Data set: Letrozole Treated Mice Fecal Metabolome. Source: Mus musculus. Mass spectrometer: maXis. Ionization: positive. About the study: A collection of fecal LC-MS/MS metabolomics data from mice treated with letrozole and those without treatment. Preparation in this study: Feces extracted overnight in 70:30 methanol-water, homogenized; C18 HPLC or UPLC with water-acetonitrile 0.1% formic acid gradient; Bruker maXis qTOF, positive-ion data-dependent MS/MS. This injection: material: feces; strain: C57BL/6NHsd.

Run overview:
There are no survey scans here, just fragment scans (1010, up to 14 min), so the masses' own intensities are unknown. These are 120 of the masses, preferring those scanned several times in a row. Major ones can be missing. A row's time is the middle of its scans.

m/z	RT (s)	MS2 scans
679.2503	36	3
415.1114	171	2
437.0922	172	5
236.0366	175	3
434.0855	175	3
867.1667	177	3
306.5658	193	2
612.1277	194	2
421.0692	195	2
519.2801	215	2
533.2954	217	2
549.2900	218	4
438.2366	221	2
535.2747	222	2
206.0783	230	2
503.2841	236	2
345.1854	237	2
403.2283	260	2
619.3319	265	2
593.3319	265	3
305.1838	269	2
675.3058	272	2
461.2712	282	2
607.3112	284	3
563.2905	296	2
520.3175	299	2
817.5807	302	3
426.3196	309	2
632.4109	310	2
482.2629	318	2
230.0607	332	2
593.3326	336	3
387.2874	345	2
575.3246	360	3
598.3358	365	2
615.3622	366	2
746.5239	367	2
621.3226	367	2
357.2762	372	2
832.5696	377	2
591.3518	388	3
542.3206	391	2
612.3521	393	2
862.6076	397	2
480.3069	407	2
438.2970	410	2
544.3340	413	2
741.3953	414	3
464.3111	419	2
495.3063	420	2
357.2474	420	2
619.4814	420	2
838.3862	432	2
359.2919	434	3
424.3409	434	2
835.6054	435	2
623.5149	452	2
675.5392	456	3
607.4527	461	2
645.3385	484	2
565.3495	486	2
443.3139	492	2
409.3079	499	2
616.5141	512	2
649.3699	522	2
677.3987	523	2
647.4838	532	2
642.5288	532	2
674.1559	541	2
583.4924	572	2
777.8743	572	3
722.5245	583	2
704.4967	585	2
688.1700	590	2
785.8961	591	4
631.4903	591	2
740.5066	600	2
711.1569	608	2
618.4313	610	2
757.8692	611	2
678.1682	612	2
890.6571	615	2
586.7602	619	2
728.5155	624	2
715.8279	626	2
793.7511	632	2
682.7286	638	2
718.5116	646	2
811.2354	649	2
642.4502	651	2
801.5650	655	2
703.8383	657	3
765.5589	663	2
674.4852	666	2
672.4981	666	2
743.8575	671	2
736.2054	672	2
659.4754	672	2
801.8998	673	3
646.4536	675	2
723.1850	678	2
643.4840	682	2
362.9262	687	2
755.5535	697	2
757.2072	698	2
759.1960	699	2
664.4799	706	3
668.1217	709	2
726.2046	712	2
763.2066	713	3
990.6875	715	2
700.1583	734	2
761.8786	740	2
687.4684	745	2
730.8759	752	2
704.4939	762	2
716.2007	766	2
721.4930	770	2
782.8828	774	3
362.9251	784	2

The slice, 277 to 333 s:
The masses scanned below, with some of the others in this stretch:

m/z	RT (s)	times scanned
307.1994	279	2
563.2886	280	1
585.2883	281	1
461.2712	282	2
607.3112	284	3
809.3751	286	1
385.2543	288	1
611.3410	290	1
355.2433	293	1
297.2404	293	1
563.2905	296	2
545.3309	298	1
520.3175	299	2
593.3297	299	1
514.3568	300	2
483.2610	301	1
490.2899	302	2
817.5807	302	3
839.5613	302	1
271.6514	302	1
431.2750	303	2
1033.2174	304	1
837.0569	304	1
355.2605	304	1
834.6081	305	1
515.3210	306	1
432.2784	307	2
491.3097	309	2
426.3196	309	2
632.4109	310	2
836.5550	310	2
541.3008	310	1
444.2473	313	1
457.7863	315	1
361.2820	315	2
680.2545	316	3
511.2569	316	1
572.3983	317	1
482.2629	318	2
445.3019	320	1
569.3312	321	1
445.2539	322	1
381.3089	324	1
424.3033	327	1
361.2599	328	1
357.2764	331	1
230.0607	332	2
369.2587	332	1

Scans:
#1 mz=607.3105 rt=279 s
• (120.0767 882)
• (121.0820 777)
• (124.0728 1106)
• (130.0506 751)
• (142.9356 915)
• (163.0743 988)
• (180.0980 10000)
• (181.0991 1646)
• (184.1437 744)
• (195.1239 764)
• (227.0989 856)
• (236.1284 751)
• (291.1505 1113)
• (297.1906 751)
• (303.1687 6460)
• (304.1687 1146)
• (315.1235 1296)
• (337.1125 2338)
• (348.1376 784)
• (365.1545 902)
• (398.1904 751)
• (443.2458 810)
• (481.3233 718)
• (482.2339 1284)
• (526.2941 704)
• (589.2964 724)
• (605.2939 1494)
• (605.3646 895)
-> C33H43N4O7+; most likely C33H42N4O7 as [M+H]+. No structure assigned. A better scan would help confirm this. (p = 0.82).
Peak assignments: m/z 124.0728 C5H8N4+•; m/z 163.0743 C10H11O2+; m/z 227.0989 C10H15N2O4+; m/z 291.1505 C12H23N2O6+; m/z 303.1687 C17H23N2O3+; m/z 315.1235 C21H17NO2+•; m/z 482.2339 C27H34N2O6+•; m/z 589.2964 C33H41N4O6+ (H2O lost)

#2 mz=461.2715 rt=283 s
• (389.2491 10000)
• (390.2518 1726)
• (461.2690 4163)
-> C21H42NaO9+; most likely C21H42O9 as [M+Na]+. No structure assigned. (p = 0.78).
Structure candidates for C21H42O9 [M+Na]+, most likely first: 0.24 CC(O)COC(C)COC(C)COC(C)COC(C)COC(C)COCCC(=O)O; 0.11 CC(O)COC(C)COC(C)COC(C)COC(C)COC(C)COC(C)C(=O)O (in silico); 0.65 not listed

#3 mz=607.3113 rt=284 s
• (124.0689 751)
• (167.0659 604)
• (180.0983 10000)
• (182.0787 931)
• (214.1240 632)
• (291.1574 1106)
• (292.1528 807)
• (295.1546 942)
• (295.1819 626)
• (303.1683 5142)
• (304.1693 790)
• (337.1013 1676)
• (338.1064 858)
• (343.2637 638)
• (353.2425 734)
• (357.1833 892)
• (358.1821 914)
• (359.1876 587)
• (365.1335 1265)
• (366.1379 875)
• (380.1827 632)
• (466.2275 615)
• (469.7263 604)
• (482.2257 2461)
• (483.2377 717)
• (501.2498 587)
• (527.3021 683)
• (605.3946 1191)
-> C33H43N4O7+; most likely C33H42N4O7 as [M+H]+. No structure assigned. A better scan would help confirm this. (p = 0.82).
Peak assignments: m/z 182.0787 C9H12NO3+; m/z 292.1528 C16H22NO4+; m/z 295.1819 C12H27N2O6+; m/z 303.1683 C17H23N2O3+; m/z 353.2425 C24H33O2+; m/z 357.1833 C25H25O2+; m/z 358.1821 C17H28NO7+; m/z 359.1876 C15H27N4O6+; m/z 365.1335 C22H21O5+; m/z 380.1827 C23H26NO4+; m/z 466.2275 C26H32N3O5+

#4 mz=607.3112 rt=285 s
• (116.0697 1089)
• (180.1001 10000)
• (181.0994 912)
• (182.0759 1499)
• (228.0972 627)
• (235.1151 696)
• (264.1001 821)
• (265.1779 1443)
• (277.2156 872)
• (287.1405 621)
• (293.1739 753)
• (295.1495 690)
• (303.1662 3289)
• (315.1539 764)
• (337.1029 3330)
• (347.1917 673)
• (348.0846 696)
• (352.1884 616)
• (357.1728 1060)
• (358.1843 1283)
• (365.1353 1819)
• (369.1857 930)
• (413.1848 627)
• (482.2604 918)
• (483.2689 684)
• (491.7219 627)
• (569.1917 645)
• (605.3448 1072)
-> C33H43N4O7+; most likely C33H42N4O7 as [M+H]+. No structure assigned. A better scan would help confirm this. (p = 0.82).
Peak assignments: m/z 116.0697 C5H10NO2+; m/z 180.1001 C10H14NO2+; m/z 181.0994 C14H13+; m/z 182.0759 C4H12N3O5+; m/z 264.1001 C17H14NO2+; m/z 265.1779 C16H25O3+; m/z 287.1405 C21H19O+; m/z 293.1739 C18H21N4+; m/z 303.1662 C17H23N2O3+; m/z 337.1029 C20H17O5+; m/z 347.1917 C19H27N2O4+; m/z 348.0846 C20H14NO5+; m/z 352.1884 C22H26NO3+; m/z 357.1728 C15H25N4O6+; m/z 365.1353 C22H21O5+; m/z 413.1848 C31H25O+

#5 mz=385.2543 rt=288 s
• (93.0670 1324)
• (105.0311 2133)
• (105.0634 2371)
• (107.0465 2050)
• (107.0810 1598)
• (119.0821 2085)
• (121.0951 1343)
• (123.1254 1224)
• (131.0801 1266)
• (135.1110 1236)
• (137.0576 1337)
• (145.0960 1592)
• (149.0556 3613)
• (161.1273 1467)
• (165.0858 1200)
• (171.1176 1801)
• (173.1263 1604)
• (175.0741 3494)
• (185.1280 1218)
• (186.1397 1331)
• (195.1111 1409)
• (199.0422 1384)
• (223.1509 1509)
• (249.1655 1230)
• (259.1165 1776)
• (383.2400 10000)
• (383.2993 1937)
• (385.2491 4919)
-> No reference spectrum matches. Formula: undetermined. Small ions: 135.1110 C5H15N2O2+, 121.0951 C4H13N2O2+.

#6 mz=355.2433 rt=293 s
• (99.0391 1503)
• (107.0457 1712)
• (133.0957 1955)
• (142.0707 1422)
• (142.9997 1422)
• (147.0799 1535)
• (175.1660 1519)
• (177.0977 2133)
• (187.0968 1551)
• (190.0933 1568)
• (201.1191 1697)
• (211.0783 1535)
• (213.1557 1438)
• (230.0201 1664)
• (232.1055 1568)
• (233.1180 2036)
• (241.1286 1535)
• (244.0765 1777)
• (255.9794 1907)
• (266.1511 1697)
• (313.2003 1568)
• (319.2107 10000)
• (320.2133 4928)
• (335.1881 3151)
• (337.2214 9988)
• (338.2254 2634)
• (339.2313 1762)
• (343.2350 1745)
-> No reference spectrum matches. Formula: undetermined.

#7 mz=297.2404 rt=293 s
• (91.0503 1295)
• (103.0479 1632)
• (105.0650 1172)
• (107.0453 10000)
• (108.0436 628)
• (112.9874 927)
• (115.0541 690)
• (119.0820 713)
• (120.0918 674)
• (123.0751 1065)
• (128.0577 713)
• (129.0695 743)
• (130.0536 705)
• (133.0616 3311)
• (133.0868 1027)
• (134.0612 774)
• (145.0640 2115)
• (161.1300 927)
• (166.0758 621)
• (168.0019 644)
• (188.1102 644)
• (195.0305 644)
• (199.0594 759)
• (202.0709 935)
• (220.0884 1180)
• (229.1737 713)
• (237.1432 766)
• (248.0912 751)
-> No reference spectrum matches. Formula: undetermined.

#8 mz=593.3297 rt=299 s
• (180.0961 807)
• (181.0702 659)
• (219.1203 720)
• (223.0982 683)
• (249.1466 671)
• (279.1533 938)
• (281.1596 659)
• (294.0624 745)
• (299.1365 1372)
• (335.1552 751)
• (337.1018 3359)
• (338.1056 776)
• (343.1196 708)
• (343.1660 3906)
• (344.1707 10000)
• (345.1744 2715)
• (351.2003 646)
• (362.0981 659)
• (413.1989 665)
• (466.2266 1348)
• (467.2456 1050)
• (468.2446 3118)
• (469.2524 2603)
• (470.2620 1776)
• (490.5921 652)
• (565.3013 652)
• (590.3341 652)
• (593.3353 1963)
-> Tentative composition C33H45N4O6+. (p = 0.56). Class: Tetrapyrroles and derivatives.
Peak assignments: m/z 180.0961 C5H14N3O4+; m/z 181.0702 C7H9N4O2+; m/z 249.1466 C15H21O3+; m/z 279.1533 C11H23N2O6+; m/z 299.1365 C17H19N2O3+; m/z 335.1552 C17H23N2O5+; m/z 343.1660 C24H23O2+; m/z 344.1707 C22H22N3O+; m/z 362.0981 C21H16NO5+; m/z 466.2266 C26H32N3O5+; m/z 467.2456 C27H35N2O5+; m/z 468.2446 C26H34N3O5+; m/z 469.2524 C28H37O6+
Structure candidates for C33H44N4O6 [M+H]+, most likely first: 0.46 Urobilinogen, CCC1=C(C)C(Cc2[nH]c(Cc3[nH]c(CC4NC(=O)C(C)=C4CC)c(C)c3CCC(=O)O)c(CCC(=O)O)c2C)NC1=O; 0.54 not listed

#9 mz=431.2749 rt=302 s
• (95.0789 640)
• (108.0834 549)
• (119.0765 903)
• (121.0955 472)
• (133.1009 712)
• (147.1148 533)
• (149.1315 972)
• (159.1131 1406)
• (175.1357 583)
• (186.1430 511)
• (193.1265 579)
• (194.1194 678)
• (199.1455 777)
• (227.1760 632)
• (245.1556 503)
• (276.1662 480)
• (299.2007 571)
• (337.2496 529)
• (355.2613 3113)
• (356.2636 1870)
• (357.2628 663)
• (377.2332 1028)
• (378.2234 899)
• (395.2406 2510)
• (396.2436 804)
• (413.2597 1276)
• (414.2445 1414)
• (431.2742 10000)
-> Tentative composition C24H40NaO5+.

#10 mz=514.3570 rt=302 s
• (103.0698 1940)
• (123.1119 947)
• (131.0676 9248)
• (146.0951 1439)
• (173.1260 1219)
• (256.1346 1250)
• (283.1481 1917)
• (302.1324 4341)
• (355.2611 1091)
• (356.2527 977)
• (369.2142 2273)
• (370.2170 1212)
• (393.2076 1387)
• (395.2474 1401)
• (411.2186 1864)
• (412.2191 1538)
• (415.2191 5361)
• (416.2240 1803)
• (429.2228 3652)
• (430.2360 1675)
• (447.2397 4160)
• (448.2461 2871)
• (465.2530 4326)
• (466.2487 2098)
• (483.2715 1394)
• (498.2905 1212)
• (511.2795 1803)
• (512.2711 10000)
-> Tentative composition C24H52NO10+. This ion alone may not settle the call. Some main peaks are unassigned, so the spectrum may be mixed.

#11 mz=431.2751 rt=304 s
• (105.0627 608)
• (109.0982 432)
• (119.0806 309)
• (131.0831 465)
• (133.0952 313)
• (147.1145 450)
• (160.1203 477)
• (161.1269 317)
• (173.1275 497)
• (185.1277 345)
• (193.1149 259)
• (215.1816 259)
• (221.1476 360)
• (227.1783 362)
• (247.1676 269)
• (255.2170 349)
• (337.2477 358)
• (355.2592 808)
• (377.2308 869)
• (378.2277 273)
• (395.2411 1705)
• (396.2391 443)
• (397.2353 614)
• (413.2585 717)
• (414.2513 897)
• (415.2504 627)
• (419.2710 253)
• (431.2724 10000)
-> Tentative composition C24H40NaO5+. A better scan would help confirm this.

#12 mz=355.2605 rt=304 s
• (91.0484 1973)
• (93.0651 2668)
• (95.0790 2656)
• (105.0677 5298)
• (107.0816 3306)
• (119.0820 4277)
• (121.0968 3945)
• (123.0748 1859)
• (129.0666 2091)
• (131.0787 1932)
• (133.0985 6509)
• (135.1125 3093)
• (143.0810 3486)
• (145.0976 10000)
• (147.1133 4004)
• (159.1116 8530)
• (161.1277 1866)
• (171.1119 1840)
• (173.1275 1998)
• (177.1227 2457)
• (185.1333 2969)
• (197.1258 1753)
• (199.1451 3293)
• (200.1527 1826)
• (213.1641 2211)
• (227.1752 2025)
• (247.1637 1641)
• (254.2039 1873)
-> Tentative composition C24H35O2+. May be an in-source fragment. Some main peaks are unassigned, so the spectrum may be mixed.

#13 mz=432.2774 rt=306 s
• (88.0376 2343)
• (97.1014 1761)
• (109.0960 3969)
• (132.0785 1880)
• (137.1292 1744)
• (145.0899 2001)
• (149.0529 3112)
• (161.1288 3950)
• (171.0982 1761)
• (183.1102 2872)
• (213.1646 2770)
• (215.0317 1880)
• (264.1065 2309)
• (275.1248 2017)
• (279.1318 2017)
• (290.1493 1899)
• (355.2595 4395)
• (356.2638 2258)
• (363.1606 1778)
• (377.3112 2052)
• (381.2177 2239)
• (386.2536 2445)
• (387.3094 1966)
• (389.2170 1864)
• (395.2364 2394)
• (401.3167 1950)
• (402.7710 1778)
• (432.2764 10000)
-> Tentative composition C24H40NaO5+. The selected precursor is its M+1 isotope peak.

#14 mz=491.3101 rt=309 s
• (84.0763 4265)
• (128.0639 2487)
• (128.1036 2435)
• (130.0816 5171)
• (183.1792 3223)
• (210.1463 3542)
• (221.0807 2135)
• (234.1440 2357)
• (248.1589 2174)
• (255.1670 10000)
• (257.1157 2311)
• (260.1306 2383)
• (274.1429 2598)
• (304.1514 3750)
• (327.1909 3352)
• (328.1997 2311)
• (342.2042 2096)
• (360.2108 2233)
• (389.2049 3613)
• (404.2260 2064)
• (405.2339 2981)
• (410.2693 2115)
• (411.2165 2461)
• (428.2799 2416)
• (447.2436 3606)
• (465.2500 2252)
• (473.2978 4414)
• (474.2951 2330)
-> Tentative composition C27H43N2O6+. (p = 0.55).
Peak assignments: m/z 210.1463 C12H20NO2+; m/z 221.0807 C15H11NO+•; m/z 255.1670 C13H23N2O3+; m/z 257.1157 C16H17O3+; m/z 304.1514 C17H22NO4+; m/z 327.1909 C21H27O3+; m/z 328.1997 C21H28O3+•; m/z 342.2042 C21H28NO3+; m/z 360.2108 C21H30NO4+; m/z 389.2049 C21H29N2O5+; m/z 404.2260 C22H32N2O5+•; m/z 405.2339 C22H33N2O5+ (C5H10O lost); m/z 447.2436 C24H35N2O6+ (C3H8 lost); m/z 473.2978 C27H41N2O5+ (H2O lost)
Structure candidates for C27H42N2O6 [M+H]+, most likely first: 0.22 CC12CCC(=O)C=C1CCC1C2C(O)CC2(C)C1CCC2(O)C(=O)COC(=O)C(N)CCCCN; 0.78 not listed

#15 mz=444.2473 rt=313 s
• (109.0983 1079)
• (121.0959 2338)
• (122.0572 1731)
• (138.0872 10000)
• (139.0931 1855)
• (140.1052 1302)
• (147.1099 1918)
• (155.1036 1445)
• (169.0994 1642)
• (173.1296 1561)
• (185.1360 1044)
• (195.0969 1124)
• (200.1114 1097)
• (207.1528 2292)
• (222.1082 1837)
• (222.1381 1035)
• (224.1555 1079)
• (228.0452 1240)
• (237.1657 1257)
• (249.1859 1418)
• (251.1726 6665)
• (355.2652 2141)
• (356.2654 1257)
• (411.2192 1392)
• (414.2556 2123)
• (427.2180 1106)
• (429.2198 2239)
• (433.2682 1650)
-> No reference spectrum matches. Formula: undetermined. Precursor loses NH3 to 427.2180. Small ions: 169.0994 C13H13+.

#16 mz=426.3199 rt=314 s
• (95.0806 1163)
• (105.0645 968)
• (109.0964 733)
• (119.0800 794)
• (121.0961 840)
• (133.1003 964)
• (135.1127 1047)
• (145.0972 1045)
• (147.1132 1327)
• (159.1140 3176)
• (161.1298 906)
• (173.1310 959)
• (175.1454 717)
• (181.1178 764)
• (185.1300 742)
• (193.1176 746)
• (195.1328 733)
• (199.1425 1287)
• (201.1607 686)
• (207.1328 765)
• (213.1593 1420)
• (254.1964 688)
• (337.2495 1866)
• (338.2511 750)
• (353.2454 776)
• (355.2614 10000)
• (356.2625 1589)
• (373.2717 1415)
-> C24H44NO5+; most likely C24H40O5 as [M+NH4]+. No structure assigned. (p = 0.84). Class: Steroids and steroid derivatives. A better scan would help confirm this.
Peak assignments: m/z 133.1003 C10H13+; m/z 159.1140 C12H15+; m/z 161.1298 C12H17+; m/z 173.1310 C13H17+; m/z 175.1454 C13H19+; m/z 185.1300 C14H17+; m/z 201.1607 C15H21+; m/z 337.2495 C24H33O+; m/z 355.2614 C24H35O2+; m/z 373.2717 C24H37O3+ (2 H2O + NH3 lost)
Structure candidates for C24H40O5 [M+NH4]+, most likely first: 0.29 Muricholic acid, CC(CCC(=O)O)C1CCC2C3C(O)C(O)C4CC(O)CCC4(C)C3CCC12C; 0.06 1beta,3alpha,7alpha-Trihydroxy-5beta-cholan-24-oic Acid, CC(CCC(=O)O)C1CCC2C3C(O)CC4CC(O)CC(O)C4(C)C3CCC12C; 0.04 CC(CCC(=O)O)C1CC(O)C2C3CCC4CC(O)CCC4(C)C3C(O)CC12C; 0.04 avicholic acid, CC(CCC(=O)O)C1C(O)CC2C3C(O)CC4CC(O)CCC4(C)C3CCC21C; 0.04 1,3,12-Trihydroxycholan-24-oic acid, CC(CCC(=O)O)C1CCC2C3CCC4CC(O)CC(O)C4(C)C3CC(O)C12C; 0.53 not listed

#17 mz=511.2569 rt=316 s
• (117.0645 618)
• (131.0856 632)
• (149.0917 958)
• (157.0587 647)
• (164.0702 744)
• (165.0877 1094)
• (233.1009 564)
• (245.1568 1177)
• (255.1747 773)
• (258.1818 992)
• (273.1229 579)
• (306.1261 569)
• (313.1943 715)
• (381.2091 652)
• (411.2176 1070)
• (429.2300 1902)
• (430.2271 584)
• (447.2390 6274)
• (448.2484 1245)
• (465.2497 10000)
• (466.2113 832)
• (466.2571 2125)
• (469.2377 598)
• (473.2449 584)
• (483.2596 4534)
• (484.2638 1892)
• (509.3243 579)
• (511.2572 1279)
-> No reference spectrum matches. Ranked ion formulas (unconfirmed): C24H39N4O6S+, score 0.19. Precursor loses CO to 483.2596, CH2O2 to 465.2497, CH2O2 + H2O to 447.2390. Small ions: 157.0587 C6H9N2O3+.

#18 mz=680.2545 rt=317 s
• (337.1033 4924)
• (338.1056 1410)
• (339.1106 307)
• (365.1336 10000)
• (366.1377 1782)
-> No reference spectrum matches. Ranked ion formulas (unconfirmed): C32H42NO15+, score 0.28.

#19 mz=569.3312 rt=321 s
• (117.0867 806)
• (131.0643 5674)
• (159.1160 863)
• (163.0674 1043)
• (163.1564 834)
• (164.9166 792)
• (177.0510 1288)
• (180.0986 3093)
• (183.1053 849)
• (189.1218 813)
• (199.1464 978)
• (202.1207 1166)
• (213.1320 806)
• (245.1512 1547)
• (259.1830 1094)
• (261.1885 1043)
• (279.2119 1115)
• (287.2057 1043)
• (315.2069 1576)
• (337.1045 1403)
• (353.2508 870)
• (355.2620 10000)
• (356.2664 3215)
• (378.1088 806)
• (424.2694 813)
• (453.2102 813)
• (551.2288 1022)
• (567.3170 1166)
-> Tentative composition C30H49O10+. A better scan would help confirm this. Some main peaks are unassigned, so the spectrum may be mixed.

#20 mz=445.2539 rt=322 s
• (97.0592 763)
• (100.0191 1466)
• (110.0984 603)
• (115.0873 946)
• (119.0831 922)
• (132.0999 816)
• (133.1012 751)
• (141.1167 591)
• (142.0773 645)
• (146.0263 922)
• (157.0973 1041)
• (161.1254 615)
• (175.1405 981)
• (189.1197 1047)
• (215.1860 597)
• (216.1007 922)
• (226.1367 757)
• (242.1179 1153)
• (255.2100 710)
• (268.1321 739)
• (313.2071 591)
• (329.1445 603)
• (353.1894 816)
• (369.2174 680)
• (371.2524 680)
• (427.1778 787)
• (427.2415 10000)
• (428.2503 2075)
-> Tentative composition C24H38NaO6+. (p = 0.60).
Peak assignments: m/z 119.0831 C9H11+; m/z 353.1894 C17H30NaO6+ (C7H8 lost); m/z 371.2524 C22H36NaO3+ (C2H2O3 lost); m/z 427.2415 C24H36NaO5+ (H2O lost); m/z 428.2503 C24H37NaO5+•

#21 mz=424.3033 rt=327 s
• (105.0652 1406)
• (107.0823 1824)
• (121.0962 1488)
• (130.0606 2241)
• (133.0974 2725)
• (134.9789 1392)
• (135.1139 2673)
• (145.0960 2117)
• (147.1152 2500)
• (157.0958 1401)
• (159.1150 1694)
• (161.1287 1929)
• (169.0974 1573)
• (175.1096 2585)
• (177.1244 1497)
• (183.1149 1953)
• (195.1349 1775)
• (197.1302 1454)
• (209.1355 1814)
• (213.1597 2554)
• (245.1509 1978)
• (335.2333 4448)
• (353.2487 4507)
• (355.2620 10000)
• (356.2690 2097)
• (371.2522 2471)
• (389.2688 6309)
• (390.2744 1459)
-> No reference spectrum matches. Formula: undetermined. Small ions: 159.1150 C12H15+, 147.1152 C11H15+.

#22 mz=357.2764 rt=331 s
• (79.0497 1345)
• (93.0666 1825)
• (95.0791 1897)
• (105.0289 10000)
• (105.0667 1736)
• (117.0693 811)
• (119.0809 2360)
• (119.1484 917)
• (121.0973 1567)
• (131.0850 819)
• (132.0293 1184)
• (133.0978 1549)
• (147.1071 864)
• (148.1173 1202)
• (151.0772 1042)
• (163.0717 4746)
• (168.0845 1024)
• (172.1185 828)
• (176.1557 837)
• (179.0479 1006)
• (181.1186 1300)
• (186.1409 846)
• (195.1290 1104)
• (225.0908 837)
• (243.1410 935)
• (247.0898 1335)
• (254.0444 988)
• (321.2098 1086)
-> Tentative composition C24H37O2+. A better scan would help confirm this. Some main peaks are unassigned, so the spectrum may be mixed.

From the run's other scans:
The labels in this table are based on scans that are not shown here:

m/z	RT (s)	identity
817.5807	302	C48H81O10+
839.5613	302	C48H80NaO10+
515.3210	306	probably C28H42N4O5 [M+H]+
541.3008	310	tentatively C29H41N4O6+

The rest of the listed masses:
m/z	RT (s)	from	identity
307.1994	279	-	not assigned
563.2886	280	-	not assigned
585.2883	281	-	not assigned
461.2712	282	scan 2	probably C21H42O9 [M+Na]+
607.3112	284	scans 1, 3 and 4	probably C33H42N4O7 [M+H]+
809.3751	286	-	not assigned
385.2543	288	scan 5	not assigned
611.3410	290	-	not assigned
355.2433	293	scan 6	not assigned
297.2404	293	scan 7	not assigned
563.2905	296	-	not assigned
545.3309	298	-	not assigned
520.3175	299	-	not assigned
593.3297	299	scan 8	tentatively C33H45N4O6+
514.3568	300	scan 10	tentatively C24H52NO10+ (the spectrum may be mixed)
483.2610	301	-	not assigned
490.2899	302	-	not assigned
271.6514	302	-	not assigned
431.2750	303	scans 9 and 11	tentatively C24H40NaO5+
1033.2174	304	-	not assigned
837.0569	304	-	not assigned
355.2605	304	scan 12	tentatively C24H35O2+ (the spectrum may be mixed)
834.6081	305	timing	probably [2M+NH4]+ of the molecule that gives 426.3196 (C24H40O5)
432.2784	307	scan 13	perhaps an isotope peak of C24H40NaO5+
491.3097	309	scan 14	tentatively C27H43N2O6+
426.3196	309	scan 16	probably C24H40O5 [M+NH4]+
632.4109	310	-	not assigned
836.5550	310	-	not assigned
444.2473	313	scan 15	not assigned
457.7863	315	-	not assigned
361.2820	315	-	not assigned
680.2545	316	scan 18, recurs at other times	not assigned (perhaps background, or a peak's tail)
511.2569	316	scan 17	not assigned
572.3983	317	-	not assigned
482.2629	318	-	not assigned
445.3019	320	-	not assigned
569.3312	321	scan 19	tentatively C30H49O10+ (the spectrum may be mixed)
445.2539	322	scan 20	tentatively C24H38NaO6+
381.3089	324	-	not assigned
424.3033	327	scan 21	not assigned
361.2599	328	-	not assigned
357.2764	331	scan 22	tentatively C24H37O2+ (the spectrum may be mixed)
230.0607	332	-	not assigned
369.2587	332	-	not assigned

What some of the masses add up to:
- At 309 s, 2 masses probably come from one molecule, C24H40O5: 426.3196 [M+NH4]+ and 834.6081 [2M+NH4]+.